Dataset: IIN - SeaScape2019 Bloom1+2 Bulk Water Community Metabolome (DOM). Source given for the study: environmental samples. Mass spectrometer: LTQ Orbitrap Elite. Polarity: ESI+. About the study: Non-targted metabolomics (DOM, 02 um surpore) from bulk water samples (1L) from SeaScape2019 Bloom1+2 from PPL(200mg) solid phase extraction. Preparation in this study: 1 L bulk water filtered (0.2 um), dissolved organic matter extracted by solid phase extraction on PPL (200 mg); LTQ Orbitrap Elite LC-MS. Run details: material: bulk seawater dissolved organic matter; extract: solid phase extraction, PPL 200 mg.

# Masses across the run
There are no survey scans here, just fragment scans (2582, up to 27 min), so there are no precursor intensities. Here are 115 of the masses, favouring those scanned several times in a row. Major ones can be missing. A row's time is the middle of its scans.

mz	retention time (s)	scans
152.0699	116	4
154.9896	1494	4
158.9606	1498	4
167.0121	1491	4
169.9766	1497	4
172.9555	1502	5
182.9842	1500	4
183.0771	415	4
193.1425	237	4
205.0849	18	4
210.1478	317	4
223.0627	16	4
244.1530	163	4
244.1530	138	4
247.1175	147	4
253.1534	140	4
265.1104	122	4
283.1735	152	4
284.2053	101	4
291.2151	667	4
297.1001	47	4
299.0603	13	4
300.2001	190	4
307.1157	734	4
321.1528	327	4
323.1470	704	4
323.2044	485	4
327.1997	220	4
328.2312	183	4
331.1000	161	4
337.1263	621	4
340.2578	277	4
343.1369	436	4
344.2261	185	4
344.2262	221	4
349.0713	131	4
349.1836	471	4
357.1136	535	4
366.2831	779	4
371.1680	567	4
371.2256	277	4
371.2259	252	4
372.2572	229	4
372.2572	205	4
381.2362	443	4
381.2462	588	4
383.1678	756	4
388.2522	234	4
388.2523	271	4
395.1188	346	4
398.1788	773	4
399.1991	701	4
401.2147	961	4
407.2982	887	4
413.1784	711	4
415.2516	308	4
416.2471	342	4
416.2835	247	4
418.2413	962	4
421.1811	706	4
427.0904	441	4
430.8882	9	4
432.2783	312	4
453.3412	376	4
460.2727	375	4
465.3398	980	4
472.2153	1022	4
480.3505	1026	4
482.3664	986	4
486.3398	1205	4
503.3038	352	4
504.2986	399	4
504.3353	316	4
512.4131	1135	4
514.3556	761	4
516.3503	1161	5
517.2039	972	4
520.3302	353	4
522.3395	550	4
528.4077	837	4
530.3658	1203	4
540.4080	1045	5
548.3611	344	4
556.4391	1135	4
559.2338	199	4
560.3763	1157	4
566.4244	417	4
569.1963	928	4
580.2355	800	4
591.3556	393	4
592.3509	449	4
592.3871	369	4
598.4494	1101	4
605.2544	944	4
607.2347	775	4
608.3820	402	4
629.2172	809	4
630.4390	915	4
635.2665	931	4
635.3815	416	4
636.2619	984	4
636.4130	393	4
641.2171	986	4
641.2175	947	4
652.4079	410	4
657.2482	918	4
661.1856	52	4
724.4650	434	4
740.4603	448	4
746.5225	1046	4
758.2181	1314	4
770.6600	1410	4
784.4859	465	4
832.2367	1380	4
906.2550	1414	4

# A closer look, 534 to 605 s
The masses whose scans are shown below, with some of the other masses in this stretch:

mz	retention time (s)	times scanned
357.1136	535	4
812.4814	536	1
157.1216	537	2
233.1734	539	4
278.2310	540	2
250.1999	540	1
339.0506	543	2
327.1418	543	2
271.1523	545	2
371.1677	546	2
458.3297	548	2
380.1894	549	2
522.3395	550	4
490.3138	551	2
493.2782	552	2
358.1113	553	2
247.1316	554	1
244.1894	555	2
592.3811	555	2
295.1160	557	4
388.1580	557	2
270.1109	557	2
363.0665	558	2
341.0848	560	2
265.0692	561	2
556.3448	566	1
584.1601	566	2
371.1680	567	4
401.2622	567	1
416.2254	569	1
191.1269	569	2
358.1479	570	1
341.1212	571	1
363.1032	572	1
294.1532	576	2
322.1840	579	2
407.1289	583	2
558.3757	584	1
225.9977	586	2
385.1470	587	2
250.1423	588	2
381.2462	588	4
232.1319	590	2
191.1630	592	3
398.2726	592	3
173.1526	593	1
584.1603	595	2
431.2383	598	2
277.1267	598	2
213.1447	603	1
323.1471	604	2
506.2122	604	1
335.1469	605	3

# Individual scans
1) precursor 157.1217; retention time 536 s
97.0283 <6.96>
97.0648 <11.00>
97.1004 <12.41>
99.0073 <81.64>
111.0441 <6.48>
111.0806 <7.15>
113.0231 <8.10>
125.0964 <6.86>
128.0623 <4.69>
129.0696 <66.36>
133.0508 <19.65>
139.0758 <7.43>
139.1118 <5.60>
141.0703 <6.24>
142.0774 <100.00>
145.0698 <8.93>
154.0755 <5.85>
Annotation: C9H17O2+; most likely C9H16O2 as [M+H]+. No structure assigned.

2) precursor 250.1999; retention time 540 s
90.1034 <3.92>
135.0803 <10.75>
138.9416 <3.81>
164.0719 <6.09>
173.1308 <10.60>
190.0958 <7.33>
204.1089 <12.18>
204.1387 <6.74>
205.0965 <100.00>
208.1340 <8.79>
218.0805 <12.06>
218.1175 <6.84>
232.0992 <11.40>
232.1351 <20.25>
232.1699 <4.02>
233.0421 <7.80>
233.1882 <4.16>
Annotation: Ion formula probably C12H28NO4+. This ion alone may not settle the call.

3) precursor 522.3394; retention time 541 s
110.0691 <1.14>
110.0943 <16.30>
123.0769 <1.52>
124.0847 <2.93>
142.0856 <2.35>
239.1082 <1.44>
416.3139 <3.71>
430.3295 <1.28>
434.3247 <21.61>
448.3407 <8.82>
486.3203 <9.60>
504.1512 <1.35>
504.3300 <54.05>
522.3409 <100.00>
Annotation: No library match. No formula scored well. Precursor loses H2O to 504.3300, 2 H2O to 486.3203, C2H2O3 to 448.3407.

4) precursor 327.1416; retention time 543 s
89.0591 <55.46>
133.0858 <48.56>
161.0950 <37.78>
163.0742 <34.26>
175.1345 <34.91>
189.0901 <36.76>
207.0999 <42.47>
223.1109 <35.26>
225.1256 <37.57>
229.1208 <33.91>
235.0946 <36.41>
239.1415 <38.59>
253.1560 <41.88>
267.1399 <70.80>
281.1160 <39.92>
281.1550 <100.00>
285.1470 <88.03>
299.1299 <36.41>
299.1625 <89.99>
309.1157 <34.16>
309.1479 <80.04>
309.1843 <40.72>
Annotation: The ion is C16H23O7+. A better scan would help confirm this.

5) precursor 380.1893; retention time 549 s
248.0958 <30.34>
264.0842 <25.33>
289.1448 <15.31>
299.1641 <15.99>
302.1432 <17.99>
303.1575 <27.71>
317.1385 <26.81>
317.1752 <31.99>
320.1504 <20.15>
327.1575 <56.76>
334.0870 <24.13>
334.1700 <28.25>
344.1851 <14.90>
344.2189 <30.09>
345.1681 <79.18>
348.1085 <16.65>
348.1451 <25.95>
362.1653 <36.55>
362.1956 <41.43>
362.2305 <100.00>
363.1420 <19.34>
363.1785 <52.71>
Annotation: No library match. No formula scored well. Precursor loses C6H6 to 302.1432.

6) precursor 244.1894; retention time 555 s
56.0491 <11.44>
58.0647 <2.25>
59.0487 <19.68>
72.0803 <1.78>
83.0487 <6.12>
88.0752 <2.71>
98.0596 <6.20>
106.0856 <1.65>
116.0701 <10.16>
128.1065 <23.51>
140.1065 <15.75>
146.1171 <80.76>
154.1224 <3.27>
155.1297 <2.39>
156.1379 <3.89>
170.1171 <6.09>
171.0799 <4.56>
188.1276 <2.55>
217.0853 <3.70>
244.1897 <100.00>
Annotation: Tentatively CC(C)(O)CON1C(C)(C)CC(=O)CC1(C)C (C13H25NO3, [M+H]+). Estimated probability 0.63.
Peak formulas, by exact mass: 56.0491 C3H6N+ loss of C10H20O3; 59.0487 C3H7O+ loss of C10H19NO2; 83.0487 C5H7O+ loss of C8H19NO2; 98.0596 C5H8NO+ loss of C8H18O2; 116.0701 C5H10NO2+ loss of C8H16O; 128.1065 C7H14NO+ loss of C6H12O2; 140.1065 C8H14NO+ loss of C5H12O2; 146.1171 C7H16NO2+ loss of C6H10O; 154.1224 C9H16NO+ loss of C4H10O2; 156.1379 C9H18NO+ loss of C4H8O2; 170.1171 C9H16NO2+ loss of C4H10O; 244.1897 precursor
Structure candidates for C13H25NO3 [M+H]+, most likely first: CC(C)(O)CON1C(C)(C)CC(=O)CC1(C)C, p=0.63; CC(C)(O)CON1CCC(=O)C(C)(C)C1(C)C, p=0.07; other, p=0.30

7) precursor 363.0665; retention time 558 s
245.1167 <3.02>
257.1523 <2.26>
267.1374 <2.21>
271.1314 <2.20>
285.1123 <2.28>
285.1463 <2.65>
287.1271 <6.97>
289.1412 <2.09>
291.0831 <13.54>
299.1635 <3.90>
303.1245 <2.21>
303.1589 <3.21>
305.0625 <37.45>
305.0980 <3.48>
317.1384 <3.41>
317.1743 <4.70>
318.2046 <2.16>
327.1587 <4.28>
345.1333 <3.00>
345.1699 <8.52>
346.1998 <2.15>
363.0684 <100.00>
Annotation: C15H16NaO9+; most likely C15H16O9 as [M+Na]+. No structure assigned. Estimated probability 0.86. Class: Benzene and substituted derivatives. This ion alone may not settle the call.
Peak formulas, by exact mass: 291.0831 C13H16NaO6+ loss of C2O3; 305.0625 C13H14NaO7+ loss of C2H2O2; 363.0684 precursor

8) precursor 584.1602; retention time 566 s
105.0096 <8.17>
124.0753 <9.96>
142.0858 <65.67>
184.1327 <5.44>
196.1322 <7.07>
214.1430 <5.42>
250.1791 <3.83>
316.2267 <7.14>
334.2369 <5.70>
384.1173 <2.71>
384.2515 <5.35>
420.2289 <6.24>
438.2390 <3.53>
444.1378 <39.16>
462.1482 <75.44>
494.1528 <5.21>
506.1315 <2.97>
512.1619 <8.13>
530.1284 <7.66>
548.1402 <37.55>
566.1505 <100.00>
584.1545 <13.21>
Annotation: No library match. No formula scored well. Precursor loses H2O to 566.1505, 2 H2O to 548.1402. Small ions: 142.0858 C7H12NO2+, 124.0753 C7H10NO+.

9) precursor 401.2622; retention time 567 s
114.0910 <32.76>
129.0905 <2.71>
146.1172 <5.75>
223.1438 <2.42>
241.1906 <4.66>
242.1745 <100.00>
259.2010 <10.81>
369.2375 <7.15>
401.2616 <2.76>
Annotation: [M+H]+ of C20H36N2O6; a weak lead is COC(=O)CCCCCNC(=O)CCCCC(=O)NCCCCCC(=O)OC or something close to it. Estimated probability 0.52.
Peak formulas, by exact mass: 114.0910 C6H12NO+; 146.1172 C7H16NO2+; 241.1906 C13H25N2O2+ loss of C7H12O4; 242.1745 C13H24NO3+ loss of C7H13NO3; 259.2010 C13H27N2O3+ loss of C7H10O3; 369.2375 C19H33N2O5+ loss of CH4O; 401.2616 precursor

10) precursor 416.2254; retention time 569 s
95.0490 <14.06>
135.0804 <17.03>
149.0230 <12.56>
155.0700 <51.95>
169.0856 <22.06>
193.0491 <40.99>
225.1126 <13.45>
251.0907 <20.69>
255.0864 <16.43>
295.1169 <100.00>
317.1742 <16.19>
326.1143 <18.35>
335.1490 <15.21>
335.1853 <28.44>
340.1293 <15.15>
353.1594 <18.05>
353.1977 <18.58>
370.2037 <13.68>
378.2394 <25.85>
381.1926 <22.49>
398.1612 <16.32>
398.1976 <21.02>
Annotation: C20H34NO8+; most likely C20H30O8 as [M+NH4]+. No structure assigned.

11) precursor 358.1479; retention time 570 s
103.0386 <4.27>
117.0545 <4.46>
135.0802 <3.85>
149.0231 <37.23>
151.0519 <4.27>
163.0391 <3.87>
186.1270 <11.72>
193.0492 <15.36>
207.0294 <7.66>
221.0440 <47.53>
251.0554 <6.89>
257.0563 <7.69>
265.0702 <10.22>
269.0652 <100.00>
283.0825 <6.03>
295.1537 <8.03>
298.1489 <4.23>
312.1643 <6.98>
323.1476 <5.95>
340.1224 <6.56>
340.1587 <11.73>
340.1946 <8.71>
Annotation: Ion formula probably C16H24NO8+. This ion alone may not settle the call. Estimated probability 0.86.
Peak formulas, by exact mass: 103.0386 C4H7O3+; 117.0545 C5H9O3+; 149.0231 C8H5O3+; 186.1270 C13H16N+ loss of C3H8O8; 193.0492 C10H9O4+ loss of C6H15NO4; 265.0702 C13H13O6+; 269.0652 C12H13O7+ loss of C4H11NO

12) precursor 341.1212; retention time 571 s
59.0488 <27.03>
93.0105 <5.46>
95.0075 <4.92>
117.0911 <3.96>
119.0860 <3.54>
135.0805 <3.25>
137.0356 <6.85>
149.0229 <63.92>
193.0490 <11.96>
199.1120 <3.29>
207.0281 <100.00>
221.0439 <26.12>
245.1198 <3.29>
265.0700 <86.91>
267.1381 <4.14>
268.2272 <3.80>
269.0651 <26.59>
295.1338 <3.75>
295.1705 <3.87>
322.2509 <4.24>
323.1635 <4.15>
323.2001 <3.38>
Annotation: C16H21O8+; most likely C16H20O8 as [M+H]+. No structure assigned. Estimated probability 0.84.
Peak formulas, by exact mass: 59.0488 C3H7O+; 149.0229 C8H5O3+ loss of C8H16O5; 193.0490 C10H9O4+ loss of C6H12O4; 207.0281 C10H7O5+ loss of C6H14O3; 221.0439 C11H9O5+ loss of C5H12O3; 265.0700 C13H13O6+ loss of C3H8O2; 269.0651 C12H13O7+ loss of C4H8O

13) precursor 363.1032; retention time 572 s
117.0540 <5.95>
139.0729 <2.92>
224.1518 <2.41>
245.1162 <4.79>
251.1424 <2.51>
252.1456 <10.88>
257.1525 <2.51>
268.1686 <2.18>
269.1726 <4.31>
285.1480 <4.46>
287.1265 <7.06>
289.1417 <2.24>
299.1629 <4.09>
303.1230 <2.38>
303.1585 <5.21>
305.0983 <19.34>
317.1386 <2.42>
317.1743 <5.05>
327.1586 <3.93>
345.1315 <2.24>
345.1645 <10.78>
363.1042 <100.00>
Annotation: Elutes with scan 12, and the two masses fit one molecule, C16H20O8, as [M+H]+ there and [M+Na]+ here. That would make the ion C16H20NaO8+.

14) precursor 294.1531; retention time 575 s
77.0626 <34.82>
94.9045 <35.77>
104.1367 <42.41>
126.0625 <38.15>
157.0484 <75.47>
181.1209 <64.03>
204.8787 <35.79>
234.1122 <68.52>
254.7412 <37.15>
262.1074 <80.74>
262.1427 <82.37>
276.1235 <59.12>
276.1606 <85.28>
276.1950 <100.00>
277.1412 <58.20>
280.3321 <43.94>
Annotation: Ion formula probably C12H24NO7+. A better scan would help confirm this.

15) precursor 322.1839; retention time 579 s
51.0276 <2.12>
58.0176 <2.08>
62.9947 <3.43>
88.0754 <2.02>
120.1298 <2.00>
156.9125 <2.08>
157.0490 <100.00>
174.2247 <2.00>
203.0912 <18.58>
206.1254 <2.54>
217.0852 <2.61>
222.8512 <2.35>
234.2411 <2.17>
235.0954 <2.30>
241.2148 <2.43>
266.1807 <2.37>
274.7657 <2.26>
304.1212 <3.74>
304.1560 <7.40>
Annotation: C14H28NO7+; most likely C14H24O7 as [M+NH4]+. No structure assigned. A better scan would help confirm this. Estimated probability 0.89.
Peak formulas, by exact mass: 157.0490 C7H9O4+; 203.0912 C9H15O5+ loss of C5H13NO2

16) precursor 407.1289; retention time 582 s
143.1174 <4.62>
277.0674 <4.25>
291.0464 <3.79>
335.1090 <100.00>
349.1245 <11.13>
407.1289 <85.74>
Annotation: C18H24NaO9+; most likely C18H24O9 as [M+Na]+. No structure assigned. Estimated probability 0.74.
Peak formulas, by exact mass: 277.0674 C12H14NaO6+ loss of C6H10O3; 335.1090 C15H20NaO7+ loss of C3H4O2; 349.1245 C16H22NaO7+ loss of C2H2O2; 407.1289 precursor

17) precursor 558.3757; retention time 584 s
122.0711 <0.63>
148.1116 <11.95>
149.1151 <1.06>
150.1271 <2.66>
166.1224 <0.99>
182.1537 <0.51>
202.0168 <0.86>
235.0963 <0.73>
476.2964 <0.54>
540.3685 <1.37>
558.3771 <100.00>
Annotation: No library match. No formula scored well. Small ions: 166.1224 C10H16NO+, 150.1271 C10H16N+, 148.1116 C10H14N+, 122.0711 C6H8N3+.

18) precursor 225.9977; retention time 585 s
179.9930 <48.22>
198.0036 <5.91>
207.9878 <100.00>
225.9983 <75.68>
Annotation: [M+H]+ of C9H7NO2S2, probably 2-(1,3-benzothiazol-2-ylsulfanyl)acetic acid, O=C(O)CSc1nc2ccccc2s1. Estimated probability 0.79.
Peak formulas, by exact mass: 179.9930 C8H6NS2+ loss of CH2O2; 198.0036 C8H8NOS2+ loss of CO; 207.9878 C9H6NOS2+ loss of H2O; 225.9983 precursor
Structure candidates for C9H7NO2S2 [M+H]+, most likely first: 2-(1,3-benzothiazol-2-ylsulfanyl)acetic acid, O=C(O)CSc1nc2ccccc2s1, p=0.79; other, p=0.21

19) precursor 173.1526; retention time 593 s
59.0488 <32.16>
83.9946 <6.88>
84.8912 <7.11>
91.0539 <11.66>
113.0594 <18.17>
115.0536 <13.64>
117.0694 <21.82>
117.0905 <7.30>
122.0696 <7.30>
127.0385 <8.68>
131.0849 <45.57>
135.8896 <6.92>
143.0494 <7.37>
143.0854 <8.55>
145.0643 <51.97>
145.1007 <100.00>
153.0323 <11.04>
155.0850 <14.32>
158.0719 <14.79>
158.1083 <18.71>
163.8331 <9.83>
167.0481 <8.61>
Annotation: The ion is C10H21O2+.

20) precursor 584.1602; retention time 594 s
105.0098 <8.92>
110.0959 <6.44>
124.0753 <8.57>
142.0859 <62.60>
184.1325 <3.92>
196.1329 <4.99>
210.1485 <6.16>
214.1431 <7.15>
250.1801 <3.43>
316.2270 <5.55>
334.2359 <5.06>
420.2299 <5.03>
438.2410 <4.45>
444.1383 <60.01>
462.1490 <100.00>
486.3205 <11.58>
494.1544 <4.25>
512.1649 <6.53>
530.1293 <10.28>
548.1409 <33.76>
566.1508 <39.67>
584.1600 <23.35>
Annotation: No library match. No formula scored well. Precursor loses H2O to 566.1508, 2 H2O to 548.1409, 3 H2O to 530.1293. Small ions: 142.0859 C7H12NO2+, 124.0753 C7H10NO+, 110.0959 C7H12N+.

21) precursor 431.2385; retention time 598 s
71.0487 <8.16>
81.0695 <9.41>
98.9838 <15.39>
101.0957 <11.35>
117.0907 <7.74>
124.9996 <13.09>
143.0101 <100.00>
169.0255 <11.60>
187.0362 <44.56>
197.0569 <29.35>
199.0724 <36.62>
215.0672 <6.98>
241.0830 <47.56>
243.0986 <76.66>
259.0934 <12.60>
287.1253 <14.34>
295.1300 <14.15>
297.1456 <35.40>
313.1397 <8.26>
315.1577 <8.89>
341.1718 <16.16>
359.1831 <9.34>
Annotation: Level 3: related to the [M+H]+ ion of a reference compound, CCCCOCCOP(=O)(OCCOCCCC)OCCOCCC(C)O, with +O (+15.9949 Da). That gives C18H39O9P ([M+H]+). The formula is firmer than the structure.
Peak formulas, by exact mass: 71.0487 C4H7O+; 81.0695 C6H9+; 98.9838 H4O4P+; 101.0957 C6H13O+; 117.0907 C6H13O2+; 124.9996 C2H6O4P+; 143.0101 C2H8O5P+; 169.0255 C4H10O5P+; 187.0362 C4H12O6P+; 197.0569 C6H14O5P+; 199.0724 C6H16O5P+; 215.0672 C6H16O6P+; 241.0830 C8H18O6P+ loss of C10H22O3; 243.0986 C8H20O6P+ loss of C10H20O3; 259.0934 C8H20O7P+ loss of C10H20O2; 297.1456 C12H26O6P+ loss of C6H14O3; 313.1397 C12H26O7P+ loss of C6H14O2; 341.1718 C14H30O7P+ loss of C4H10O2; 359.1831 C14H32O8P+ loss of C4H8O

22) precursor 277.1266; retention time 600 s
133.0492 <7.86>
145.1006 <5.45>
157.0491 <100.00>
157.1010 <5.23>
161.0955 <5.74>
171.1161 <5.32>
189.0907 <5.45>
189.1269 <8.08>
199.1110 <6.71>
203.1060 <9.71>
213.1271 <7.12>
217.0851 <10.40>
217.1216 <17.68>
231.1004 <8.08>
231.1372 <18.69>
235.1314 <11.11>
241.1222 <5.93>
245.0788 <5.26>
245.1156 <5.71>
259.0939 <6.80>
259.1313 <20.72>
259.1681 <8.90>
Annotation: [M+H]+ of C12H20O7; probably Triethyl citrate, CCOC(=O)CC(O)(CC(=O)OCC)C(=O)OCC or a near isomer. Estimated probability 0.77.
Peak formulas, by exact mass: 133.0492 C5H9O4+ loss of C7H12O3; 145.1006 C11H13+; 157.0491 C7H9O4+ loss of C5H12O3; 161.0955 C11H13O+
Structure candidates for C12H20O7 [M+H]+, most likely first: Triethyl citrate, CCOC(=O)CC(O)(CC(=O)OCC)C(=O)OCC, p=0.44; diethyl 3-hydroxy-3-(2-methoxyacetyl)pentanedioate, CCOC(=O)CC(O)(CC(=O)OCC)C(=O)COC, p=0.03; other, p=0.53

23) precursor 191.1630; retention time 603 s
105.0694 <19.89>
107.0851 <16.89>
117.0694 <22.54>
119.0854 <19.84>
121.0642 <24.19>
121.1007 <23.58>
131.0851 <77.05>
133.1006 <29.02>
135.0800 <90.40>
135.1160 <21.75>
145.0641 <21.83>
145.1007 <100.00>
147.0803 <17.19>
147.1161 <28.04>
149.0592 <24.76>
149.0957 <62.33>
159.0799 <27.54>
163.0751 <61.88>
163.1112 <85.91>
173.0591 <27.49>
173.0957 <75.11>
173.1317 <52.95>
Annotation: Ion formula probably C10H23O3+. A better scan would help confirm this.

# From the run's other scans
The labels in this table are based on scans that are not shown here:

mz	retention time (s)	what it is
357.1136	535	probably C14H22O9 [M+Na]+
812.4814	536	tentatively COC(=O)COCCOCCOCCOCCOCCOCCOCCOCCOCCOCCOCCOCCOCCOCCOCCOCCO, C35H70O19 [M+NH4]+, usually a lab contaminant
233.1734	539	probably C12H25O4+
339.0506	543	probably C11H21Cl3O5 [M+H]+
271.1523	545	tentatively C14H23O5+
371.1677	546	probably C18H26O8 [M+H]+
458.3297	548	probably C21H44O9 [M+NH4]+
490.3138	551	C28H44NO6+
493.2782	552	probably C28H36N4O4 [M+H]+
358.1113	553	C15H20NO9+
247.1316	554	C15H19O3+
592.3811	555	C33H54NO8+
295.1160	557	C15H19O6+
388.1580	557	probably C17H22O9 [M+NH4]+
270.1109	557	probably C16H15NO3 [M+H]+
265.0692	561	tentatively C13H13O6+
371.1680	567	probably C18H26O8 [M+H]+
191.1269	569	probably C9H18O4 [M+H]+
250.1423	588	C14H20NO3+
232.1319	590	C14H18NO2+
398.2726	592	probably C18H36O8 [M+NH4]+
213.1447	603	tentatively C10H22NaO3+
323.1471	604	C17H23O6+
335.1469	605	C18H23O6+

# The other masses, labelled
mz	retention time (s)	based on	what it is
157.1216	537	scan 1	probably C9H16O2 [M+H]+
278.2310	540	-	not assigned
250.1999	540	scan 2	tentatively C12H28NO4+
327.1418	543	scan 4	probably C16H23O7+
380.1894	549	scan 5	not assigned
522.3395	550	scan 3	not assigned
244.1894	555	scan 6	tentatively CC(C)(O)CON1C(C)(C)CC(=O)CC1(C)C, C13H25NO3 [M+H]+, usually a lab contaminant
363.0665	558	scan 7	probably C15H16O9 [M+Na]+
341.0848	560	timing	probably [M+H]+ of the molecule that gives 363.0665 (C15H16O9)
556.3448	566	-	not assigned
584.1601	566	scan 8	not assigned
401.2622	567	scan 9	tentatively COC(=O)CCCCCNC(=O)CCCCC(=O)NCCCCCC(=O)OC or an isomer, C20H36N2O6 [M+H]+, usually a lab contaminant
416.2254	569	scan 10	probably C20H30O8 [M+NH4]+
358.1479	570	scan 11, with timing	probably [M+NH4]+ of the molecule that gives 341.1212 (C16H20O8)
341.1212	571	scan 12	probably C16H20O8 [M+H]+
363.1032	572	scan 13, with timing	probably [M+Na]+ of the molecule that gives 341.1212 (C16H20O8)
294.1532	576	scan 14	tentatively C12H24NO7+
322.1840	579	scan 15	probably C14H24O7 [M+NH4]+
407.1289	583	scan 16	probably C18H24O9 [M+Na]+
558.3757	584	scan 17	not assigned
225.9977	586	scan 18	likely 2-(1,3-benzothiazol-2-ylsulfanyl)acetic acid, C9H7NO2S2 [M+H]+, usually a lab contaminant
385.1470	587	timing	probably [M+H]+ of the molecule that gives 407.1289 (C18H24O9)
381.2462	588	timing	probably [M+H]+ of the molecule that gives 398.2726 (C18H36O8)
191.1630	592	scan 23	tentatively C10H23O3+
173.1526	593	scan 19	probably C10H21O2+
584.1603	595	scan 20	not assigned
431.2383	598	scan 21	probably C18H39O9P [M+H]+
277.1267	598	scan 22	likely Triethyl citrate or an isomer, C12H20O7 [M+H]+, usually a lab contaminant
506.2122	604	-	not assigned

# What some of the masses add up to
- At 558 s, 2 masses probably come from one molecule, C15H16O9: 363.0665 [M+Na]+ and 341.0848 [M+H]+.
- At 571 s, 3 masses probably come from one molecule, C16H20O8: 341.1212 [M+H]+, 363.1032 [M+Na]+ and 358.1479 [M+NH4]+.
- At 583 s, 2 masses probably come from one molecule, C18H24O9: 407.1289 [M+Na]+ and 385.1470 [M+H]+.
- At 592 s, 2 masses probably come from one molecule, C18H36O8: 398.2726 [M+NH4]+ and 381.2462 [M+H]+.